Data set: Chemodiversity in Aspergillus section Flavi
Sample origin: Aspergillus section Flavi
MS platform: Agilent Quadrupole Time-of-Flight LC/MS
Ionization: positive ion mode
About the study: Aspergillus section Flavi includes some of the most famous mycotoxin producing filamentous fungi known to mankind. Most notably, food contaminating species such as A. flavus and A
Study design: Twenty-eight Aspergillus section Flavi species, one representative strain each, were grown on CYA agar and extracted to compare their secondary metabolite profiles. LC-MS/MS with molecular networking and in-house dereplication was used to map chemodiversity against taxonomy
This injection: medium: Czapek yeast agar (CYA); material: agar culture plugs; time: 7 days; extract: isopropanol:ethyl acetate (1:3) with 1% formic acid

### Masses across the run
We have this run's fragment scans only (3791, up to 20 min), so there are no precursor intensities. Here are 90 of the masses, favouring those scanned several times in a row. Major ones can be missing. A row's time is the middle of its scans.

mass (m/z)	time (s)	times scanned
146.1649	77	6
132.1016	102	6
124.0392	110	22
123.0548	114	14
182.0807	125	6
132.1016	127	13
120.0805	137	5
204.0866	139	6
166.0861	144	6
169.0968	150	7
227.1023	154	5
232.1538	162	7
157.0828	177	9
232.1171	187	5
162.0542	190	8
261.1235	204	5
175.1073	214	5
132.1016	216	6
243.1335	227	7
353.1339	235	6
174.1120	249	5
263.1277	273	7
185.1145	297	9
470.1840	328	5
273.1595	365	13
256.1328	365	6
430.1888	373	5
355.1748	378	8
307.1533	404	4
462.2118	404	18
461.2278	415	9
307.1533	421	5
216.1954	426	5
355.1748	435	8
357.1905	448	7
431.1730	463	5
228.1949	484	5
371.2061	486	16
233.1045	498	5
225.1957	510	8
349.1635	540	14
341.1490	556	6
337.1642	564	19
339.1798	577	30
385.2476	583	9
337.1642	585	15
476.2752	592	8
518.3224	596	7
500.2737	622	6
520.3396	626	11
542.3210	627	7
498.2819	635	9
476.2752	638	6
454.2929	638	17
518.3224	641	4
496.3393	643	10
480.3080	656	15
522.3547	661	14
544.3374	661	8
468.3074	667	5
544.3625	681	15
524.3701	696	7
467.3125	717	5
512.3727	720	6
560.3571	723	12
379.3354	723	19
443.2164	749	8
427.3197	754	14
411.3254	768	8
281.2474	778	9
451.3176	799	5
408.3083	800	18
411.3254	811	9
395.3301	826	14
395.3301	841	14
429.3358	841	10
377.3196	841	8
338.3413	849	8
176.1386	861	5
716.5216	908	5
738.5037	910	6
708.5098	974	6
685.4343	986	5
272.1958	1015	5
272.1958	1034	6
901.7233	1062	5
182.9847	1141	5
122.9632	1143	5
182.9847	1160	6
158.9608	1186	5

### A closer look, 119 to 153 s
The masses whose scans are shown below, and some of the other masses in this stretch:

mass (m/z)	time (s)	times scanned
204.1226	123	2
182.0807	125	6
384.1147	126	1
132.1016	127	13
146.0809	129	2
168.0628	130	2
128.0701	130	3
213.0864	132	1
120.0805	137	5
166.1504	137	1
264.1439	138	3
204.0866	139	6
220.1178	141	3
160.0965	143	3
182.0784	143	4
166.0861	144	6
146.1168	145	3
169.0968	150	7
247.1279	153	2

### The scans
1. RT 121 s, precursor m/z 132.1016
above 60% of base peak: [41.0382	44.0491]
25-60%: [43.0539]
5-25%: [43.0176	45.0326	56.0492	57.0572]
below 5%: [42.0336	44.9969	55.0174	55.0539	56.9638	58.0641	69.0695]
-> Likely formula C6H13NO2 ([M+H]+, ion C6H14NO2+). Class: Carboxylic acids and derivatives.
Annotated peaks:
- 41.0382 = C3H5+
- 43.0176 = C2H3O+
- 43.0539 = C3H7+
- 44.0491 = C2H6N+
- 45.0326 = C2H5O+
- 56.0492 = C3H6N+
Ranked candidates for C6H13NO2 [M+H]+:
- Leucine, CC(C)CC(N)C(=O)O: 0.40
- Isoleucine, CCC(C)C(N)C(=O)O: 0.20
- none of these: 0.40

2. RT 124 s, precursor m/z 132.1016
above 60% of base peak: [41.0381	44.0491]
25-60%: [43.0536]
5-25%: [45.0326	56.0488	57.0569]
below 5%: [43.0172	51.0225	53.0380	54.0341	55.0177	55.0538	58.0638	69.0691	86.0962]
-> Likely formula C6H13NO2 ([M+H]+, ion C6H14NO2+). Class: Carboxylic acids and derivatives.
Annotated peaks:
- 41.0381 = C3H5+
- 43.0536 = C3H7+
- 44.0491 = C2H6N+
- 45.0326 = C2H5O+
- 56.0488 = C3H6N+
Ranked candidates for C6H13NO2 [M+H]+:
- Leucine, CC(C)CC(N)C(=O)O: 0.40
- Isoleucine, CCC(C)C(N)C(=O)O: 0.20
- none of these: 0.40

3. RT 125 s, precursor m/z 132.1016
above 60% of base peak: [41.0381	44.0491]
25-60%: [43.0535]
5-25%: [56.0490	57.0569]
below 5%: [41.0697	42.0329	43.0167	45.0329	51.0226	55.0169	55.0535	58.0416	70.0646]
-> Likely formula C6H13NO2 ([M+H]+, ion C6H14NO2+). Class: Carboxylic acids and derivatives.
Annotated peaks:
- 41.0381 = C3H5+
- 43.0535 = C3H7+
- 44.0491 = C2H6N+
- 55.0169 = C3H3O+
- 56.0490 = C3H6N+
Ranked candidates for C6H13NO2 [M+H]+:
- Leucine, CC(C)CC(N)C(=O)O: 0.40
- Isoleucine, CCC(C)C(N)C(=O)O: 0.20
- none of these: 0.40

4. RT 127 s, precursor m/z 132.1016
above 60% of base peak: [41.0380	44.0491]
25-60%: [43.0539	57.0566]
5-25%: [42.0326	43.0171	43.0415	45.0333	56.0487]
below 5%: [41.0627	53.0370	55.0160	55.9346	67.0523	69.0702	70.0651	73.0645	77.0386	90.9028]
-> Likely formula C6H13NO2 ([M+H]+, ion C6H14NO2+). Class: Carboxylic acids and derivatives.
Annotated peaks:
- 41.0380 = C3H5+
- 43.0171 = C2H3O+
- 43.0539 = C3H7+
- 44.0491 = C2H6N+
- 45.0333 = C2H5O+
- 56.0487 = C3H6N+
- 70.0651 = C4H8N+
- 73.0645 = C4H9O+
Ranked candidates for C6H13NO2 [M+H]+:
- Leucine, CC(C)CC(N)C(=O)O: 0.40
- Isoleucine, CCC(C)C(N)C(=O)O: 0.20
- none of these: 0.40

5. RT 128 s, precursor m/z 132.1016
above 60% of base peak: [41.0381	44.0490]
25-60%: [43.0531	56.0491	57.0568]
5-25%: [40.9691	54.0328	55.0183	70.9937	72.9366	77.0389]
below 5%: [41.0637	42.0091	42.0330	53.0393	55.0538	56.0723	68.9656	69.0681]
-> Likely formula C6H13NO2 ([M+H]+, ion C6H14NO2+). Class: Carboxylic acids and derivatives.
Annotated peaks:
- 41.0381 = C3H5+
- 43.0531 = C3H7+
- 44.0490 = C2H6N+
- 54.0328 = C3H4N+
- 55.0183 = C3H3O+
- 56.0491 = C3H6N+
Ranked candidates for C6H13NO2 [M+H]+:
- Leucine, CC(C)CC(N)C(=O)O: 0.40
- Isoleucine, CCC(C)C(N)C(=O)O: 0.20
- none of these: 0.40

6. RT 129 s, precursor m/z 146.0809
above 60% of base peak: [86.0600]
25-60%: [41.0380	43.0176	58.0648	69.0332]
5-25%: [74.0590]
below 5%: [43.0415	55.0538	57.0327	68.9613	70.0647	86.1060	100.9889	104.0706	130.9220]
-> Likely formula C6H11NO3 ([M+H]+, ion C6H12NO3+).
Annotated peaks:
- 41.0380 = C3H5+
- 43.0176 = C2H3O+
- 58.0648 = C3H8N+
- 69.0332 = C4H5O+
- 74.0590 = C3H8NO+
- 86.0600 = C4H8NO+
Ranked candidates for C6H11NO3 [M+H]+:
- 4-acetamidobutanoate, CC(=O)NCCCC(=O)O: 0.28
- none of these: 0.72

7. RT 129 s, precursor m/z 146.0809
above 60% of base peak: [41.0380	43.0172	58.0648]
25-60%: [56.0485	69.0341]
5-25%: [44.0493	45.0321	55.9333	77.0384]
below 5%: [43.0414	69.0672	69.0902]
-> Likely formula C6H11NO3 ([M+H]+, ion C6H12NO3+).
Annotated peaks:
- 41.0380 = C3H5+
- 43.0172 = C2H3O+
- 44.0493 = C2H6N+
- 56.0485 = C3H6N+
- 58.0648 = C3H8N+
- 69.0341 = C4H5O+
Ranked candidates for C6H11NO3 [M+H]+:
- 2-acetamidobutanoic acid, CCC(NC(C)=O)C(=O)O: 0.06
- 4-acetamidobutanoate, CC(=O)NCCCC(=O)O: 0.06
- none of these: 0.88

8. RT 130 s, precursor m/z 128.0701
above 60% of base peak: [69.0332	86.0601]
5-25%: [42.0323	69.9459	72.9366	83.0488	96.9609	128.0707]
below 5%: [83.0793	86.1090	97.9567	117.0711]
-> Composition C6H10NO2+; not identified further.
Annotated peaks:
- 69.0332 = C4H5O+
- 83.0488 = C5H7O+
- 86.0601 = C4H8NO+
- 128.0707 = C6H10NO2+ (precursor)

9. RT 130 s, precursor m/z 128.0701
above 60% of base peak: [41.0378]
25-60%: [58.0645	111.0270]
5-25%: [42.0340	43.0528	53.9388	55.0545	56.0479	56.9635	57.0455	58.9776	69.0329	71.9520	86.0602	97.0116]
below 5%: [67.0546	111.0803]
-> Likely formula C6H9NO2 ([M+H]+, ion C6H10NO2+).
Annotated peaks:
- 41.0378 = C3H5+
- 42.0340 = C2H4N+
- 55.0545 = C4H7+
- 58.0645 = C3H8N+
- 69.0329 = C4H5O+
- 86.0602 = C4H8NO+

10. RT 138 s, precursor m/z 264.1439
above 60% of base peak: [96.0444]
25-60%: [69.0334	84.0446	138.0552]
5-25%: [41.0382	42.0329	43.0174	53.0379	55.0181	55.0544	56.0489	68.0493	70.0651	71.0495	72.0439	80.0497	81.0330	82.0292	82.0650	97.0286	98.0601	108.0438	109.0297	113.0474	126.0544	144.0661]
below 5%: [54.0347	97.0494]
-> Likely formula C11H21NO6 ([M+H]+, ion C11H22NO6+). Class: Organooxygen compounds.
Annotated peaks:
- 41.0382 = C3H5+
- 42.0329 = C2H4N+
- 43.0174 = C2H3O+
- 53.0379 = C4H5+
- 55.0181 = C3H3O+
- 55.0544 = C4H7+
- 56.0489 = C3H6N+
- 68.0493 = C4H6N+
- 69.0334 = C4H5O+
- 70.0651 = C4H8N+
- 71.0495 = C4H7O+
- 72.0439 = C3H6NO+
- 80.0497 = C5H6N+
- 81.0330 = C5H5O+
- 82.0292 = C4H4NO+
- 82.0650 = C5H8N+
- 84.0446 = C4H6NO+
- 96.0444 = C5H6NO+
- 97.0286 = C5H5O2+
- 98.0601 = C5H8NO+
- 108.0438 = C6H6NO+
- 126.0544 = C6H8NO2+
- 138.0552 = C7H8NO2+
- 144.0661 = C6H10NO3+
Ranked candidates for C11H21NO6 [M+H]+:
- CC(=O)NC1C(OC(C)C)OC(CO)C(O)C1O: 0.11
- CCCOC1OC(CO)C(O)C(O)C1NC(C)=O: 0.07
- CC(=O)NC1C(O)OC(CO)C(O)C1OC(C)C: 0.04
- none of these: 0.78

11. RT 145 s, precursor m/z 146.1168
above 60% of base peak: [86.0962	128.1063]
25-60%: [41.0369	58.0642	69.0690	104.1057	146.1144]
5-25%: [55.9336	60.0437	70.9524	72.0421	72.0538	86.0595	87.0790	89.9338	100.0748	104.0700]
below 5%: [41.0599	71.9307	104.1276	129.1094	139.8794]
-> Composition C7H16NO2+; not identified further.
Annotated peaks:
- 58.0642 = C3H8N+
- 60.0437 = C2H6NO+
- 69.0690 = C5H9+
- 86.0595 = C4H8NO+
- 86.0962 = C5H12N+
- 100.0748 = C5H10NO+
- 104.0700 = C4H10NO2+
- 128.1063 = C7H14NO+

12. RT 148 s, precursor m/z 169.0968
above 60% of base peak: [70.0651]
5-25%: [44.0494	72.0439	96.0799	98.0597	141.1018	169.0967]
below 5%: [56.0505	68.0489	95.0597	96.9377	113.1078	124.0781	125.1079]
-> [M+H]+ of C8H12N2O2; best candidate, uncertain: Cyclo(-Ala-Pro), CC1N=C(O)C2CCCN2C1=O. Class: Carboxylic acids and derivatives.
Annotated peaks:
- 44.0494 = C2H6N+
- 70.0651 = C4H8N+
- 72.0439 = C3H6NO+
- 96.0799 = C6H10N+
- 98.0597 = C5H8NO+
- 141.1018 = C7H13N2O+
- 169.0967 = C8H13N2O2+ (precursor)
Ranked candidates for C8H12N2O2 [M+H]+:
- Cyclo(-Ala-Pro), CC1N=C(O)C2CCCN2C1=O: 0.67
- none of these: 0.33

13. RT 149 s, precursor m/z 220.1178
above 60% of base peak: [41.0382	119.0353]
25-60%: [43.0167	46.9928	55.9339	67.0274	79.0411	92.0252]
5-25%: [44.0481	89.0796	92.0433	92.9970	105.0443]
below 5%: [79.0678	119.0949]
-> Likely formula C10H13N5O ([M+H]+, ion C10H14N5O+). A better scan would help confirm this.
Annotated peaks:
- 41.0382 = C3H5+
- 79.0411 = C5H5N+•
- 92.0252 = C6H4O+•
- 105.0443 = C6H5N2+
- 119.0353 = C5H3N4+
Ranked candidates for C10H13N5O [M+H]+:
- 9-[(2R,5R)-5-methyloxolan-2-yl]purin-6-amine, CC1CCC(n2cnc3c(N)ncnc32)O1: 0.15
- Zeatin, CC(=CCNc1nc[nH]c2ncnc1-2)CO: 0.07
- none of these: 0.78

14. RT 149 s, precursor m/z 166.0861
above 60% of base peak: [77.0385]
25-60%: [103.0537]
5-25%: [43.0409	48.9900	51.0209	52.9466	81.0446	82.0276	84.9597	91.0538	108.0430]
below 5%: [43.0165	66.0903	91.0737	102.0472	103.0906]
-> Likely Phenylalanine, NC(Cc1ccccc1)C(=O)O (C9H11NO2, [M+H]+). Class: Carboxylic acids and derivatives. A better scan would help confirm this.
Annotated peaks:
- 77.0385 = C6H5+ phenyl
- 82.0276 = C4H4NO+
- 91.0538 = C7H7+ benzyl/tropylium
- 103.0537 = C8H7+
Ranked candidates for C9H11NO2 [M+H]+:
- Phenylalanine, NC(Cc1ccccc1)C(=O)O: 0.89
- none of these: 0.11

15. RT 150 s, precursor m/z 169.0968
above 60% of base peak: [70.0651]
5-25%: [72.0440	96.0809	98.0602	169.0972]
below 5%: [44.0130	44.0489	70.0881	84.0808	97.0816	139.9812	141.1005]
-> [M+H]+ of C8H12N2O2; best candidate, uncertain: Cyclo(-Ala-Pro), CC1N=C(O)C2CCCN2C1=O. Class: Carboxylic acids and derivatives.
Annotated peaks:
- 44.0489 = C2H6N+
- 70.0651 = C4H8N+
- 72.0440 = C3H6NO+
- 96.0809 = C6H10N+
- 98.0602 = C5H8NO+
- 169.0972 = C8H13N2O2+ (precursor)
Ranked candidates for C8H12N2O2 [M+H]+:
- Cyclo(-Ala-Pro), CC1N=C(O)C2CCCN2C1=O: 0.70
- none of these: 0.30

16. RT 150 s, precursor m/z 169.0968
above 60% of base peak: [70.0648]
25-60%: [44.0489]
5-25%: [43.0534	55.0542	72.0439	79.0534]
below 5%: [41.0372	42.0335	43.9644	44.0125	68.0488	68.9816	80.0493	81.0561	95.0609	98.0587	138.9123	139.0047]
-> [M+H]+ of C8H12N2O2; best candidate, uncertain: Cyclo(-Ala-Pro), CC1N=C(O)C2CCCN2C1=O. Class: Carboxylic acids and derivatives.
Annotated peaks:
- 42.0335 = C2H4N+
- 43.0534 = C3H7+
- 44.0125 = CH2NO+
- 44.0489 = C2H6N+
- 55.0542 = C4H7+
- 70.0648 = C4H8N+
- 72.0439 = C3H6NO+
- 79.0534 = C6H7+
- 80.0493 = C5H6N+
Ranked candidates for C8H12N2O2 [M+H]+:
- Cyclo(-Ala-Pro), CC1N=C(O)C2CCCN2C1=O: 0.64
- none of these: 0.36

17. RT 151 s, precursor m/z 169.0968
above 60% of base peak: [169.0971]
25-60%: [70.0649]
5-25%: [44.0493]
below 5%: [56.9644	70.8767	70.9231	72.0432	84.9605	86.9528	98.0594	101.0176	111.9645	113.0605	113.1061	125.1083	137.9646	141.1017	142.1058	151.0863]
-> [M+H]+ of C8H12N2O2; best candidate, uncertain: Cyclo(-Ala-Pro), CC1N=C(O)C2CCCN2C1=O. Class: Carboxylic acids and derivatives. A better scan would help confirm this.
Annotated peaks:
- 44.0493 = C2H6N+
- 70.0649 = C4H8N+
- 72.0432 = C3H6NO+
- 98.0594 = C5H8NO+
- 113.1061 = C6H13N2+
- 151.0863 = C8H11N2O+
- 169.0971 = C8H13N2O2+ (precursor)
Ranked candidates for C8H12N2O2 [M+H]+:
- Cyclo(-Ala-Pro), CC1N=C(O)C2CCCN2C1=O: 0.66
- none of these: 0.34

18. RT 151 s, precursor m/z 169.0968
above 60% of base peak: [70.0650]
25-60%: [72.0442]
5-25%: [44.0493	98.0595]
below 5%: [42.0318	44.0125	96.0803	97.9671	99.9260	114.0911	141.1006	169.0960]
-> [M+H]+ of C8H12N2O2; best candidate, uncertain: Cyclo(-Ala-Pro), CC1N=C(O)C2CCCN2C1=O. Class: Carboxylic acids and derivatives.
Annotated peaks:
- 44.0493 = C2H6N+
- 70.0650 = C4H8N+
- 72.0442 = C3H6NO+
- 98.0595 = C5H8NO+
- 169.0960 = C8H13N2O2+ (precursor)
Ranked candidates for C8H12N2O2 [M+H]+:
- Cyclo(-Ala-Pro), CC1N=C(O)C2CCCN2C1=O: 0.67
- none of these: 0.33

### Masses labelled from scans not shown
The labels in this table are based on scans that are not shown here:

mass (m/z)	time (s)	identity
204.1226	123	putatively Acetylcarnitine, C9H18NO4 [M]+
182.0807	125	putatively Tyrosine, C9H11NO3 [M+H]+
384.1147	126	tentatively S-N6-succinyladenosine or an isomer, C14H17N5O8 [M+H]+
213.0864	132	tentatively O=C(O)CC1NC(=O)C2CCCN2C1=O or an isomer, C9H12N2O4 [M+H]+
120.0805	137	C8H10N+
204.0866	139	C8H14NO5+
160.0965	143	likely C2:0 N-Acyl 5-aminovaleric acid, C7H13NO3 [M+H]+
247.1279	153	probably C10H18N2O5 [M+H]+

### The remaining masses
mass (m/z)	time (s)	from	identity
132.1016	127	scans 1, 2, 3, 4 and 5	probably C6H13NO2 [M+H]+
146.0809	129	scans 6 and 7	probably C6H11NO3 [M+H]+
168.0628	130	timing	probably [M+Na]+ of the molecule that gives 146.0809 (C6H11NO3)
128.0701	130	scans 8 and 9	probably C6H9NO2 [M+H]+
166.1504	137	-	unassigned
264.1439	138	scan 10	probably C11H21NO6 [M+H]+
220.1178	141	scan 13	probably C10H13N5O [M+H]+
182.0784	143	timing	probably [M+Na]+ of the molecule that gives 160.0965 (likely C2:0 N-Acyl 5-aminovaleric acid)
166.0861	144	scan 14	likely Phenylalanine, C9H11NO2 [M+H]+
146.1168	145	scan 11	C7H16NO2+
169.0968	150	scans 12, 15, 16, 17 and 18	tentatively Cyclo(-Ala-Pro), C8H12N2O2 [M+H]+

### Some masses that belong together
- At 129 s, 2 masses probably come from one molecule, C6H11NO3: 146.0809 [M+H]+ and 168.0628 [M+Na]+.
- At 143 s, 2 masses probably come from one molecule, likely C2:0 N-Acyl 5-aminovaleric acid (C7H13NO3): 160.0965 [M+H]+ and 182.0784 [M+Na]+.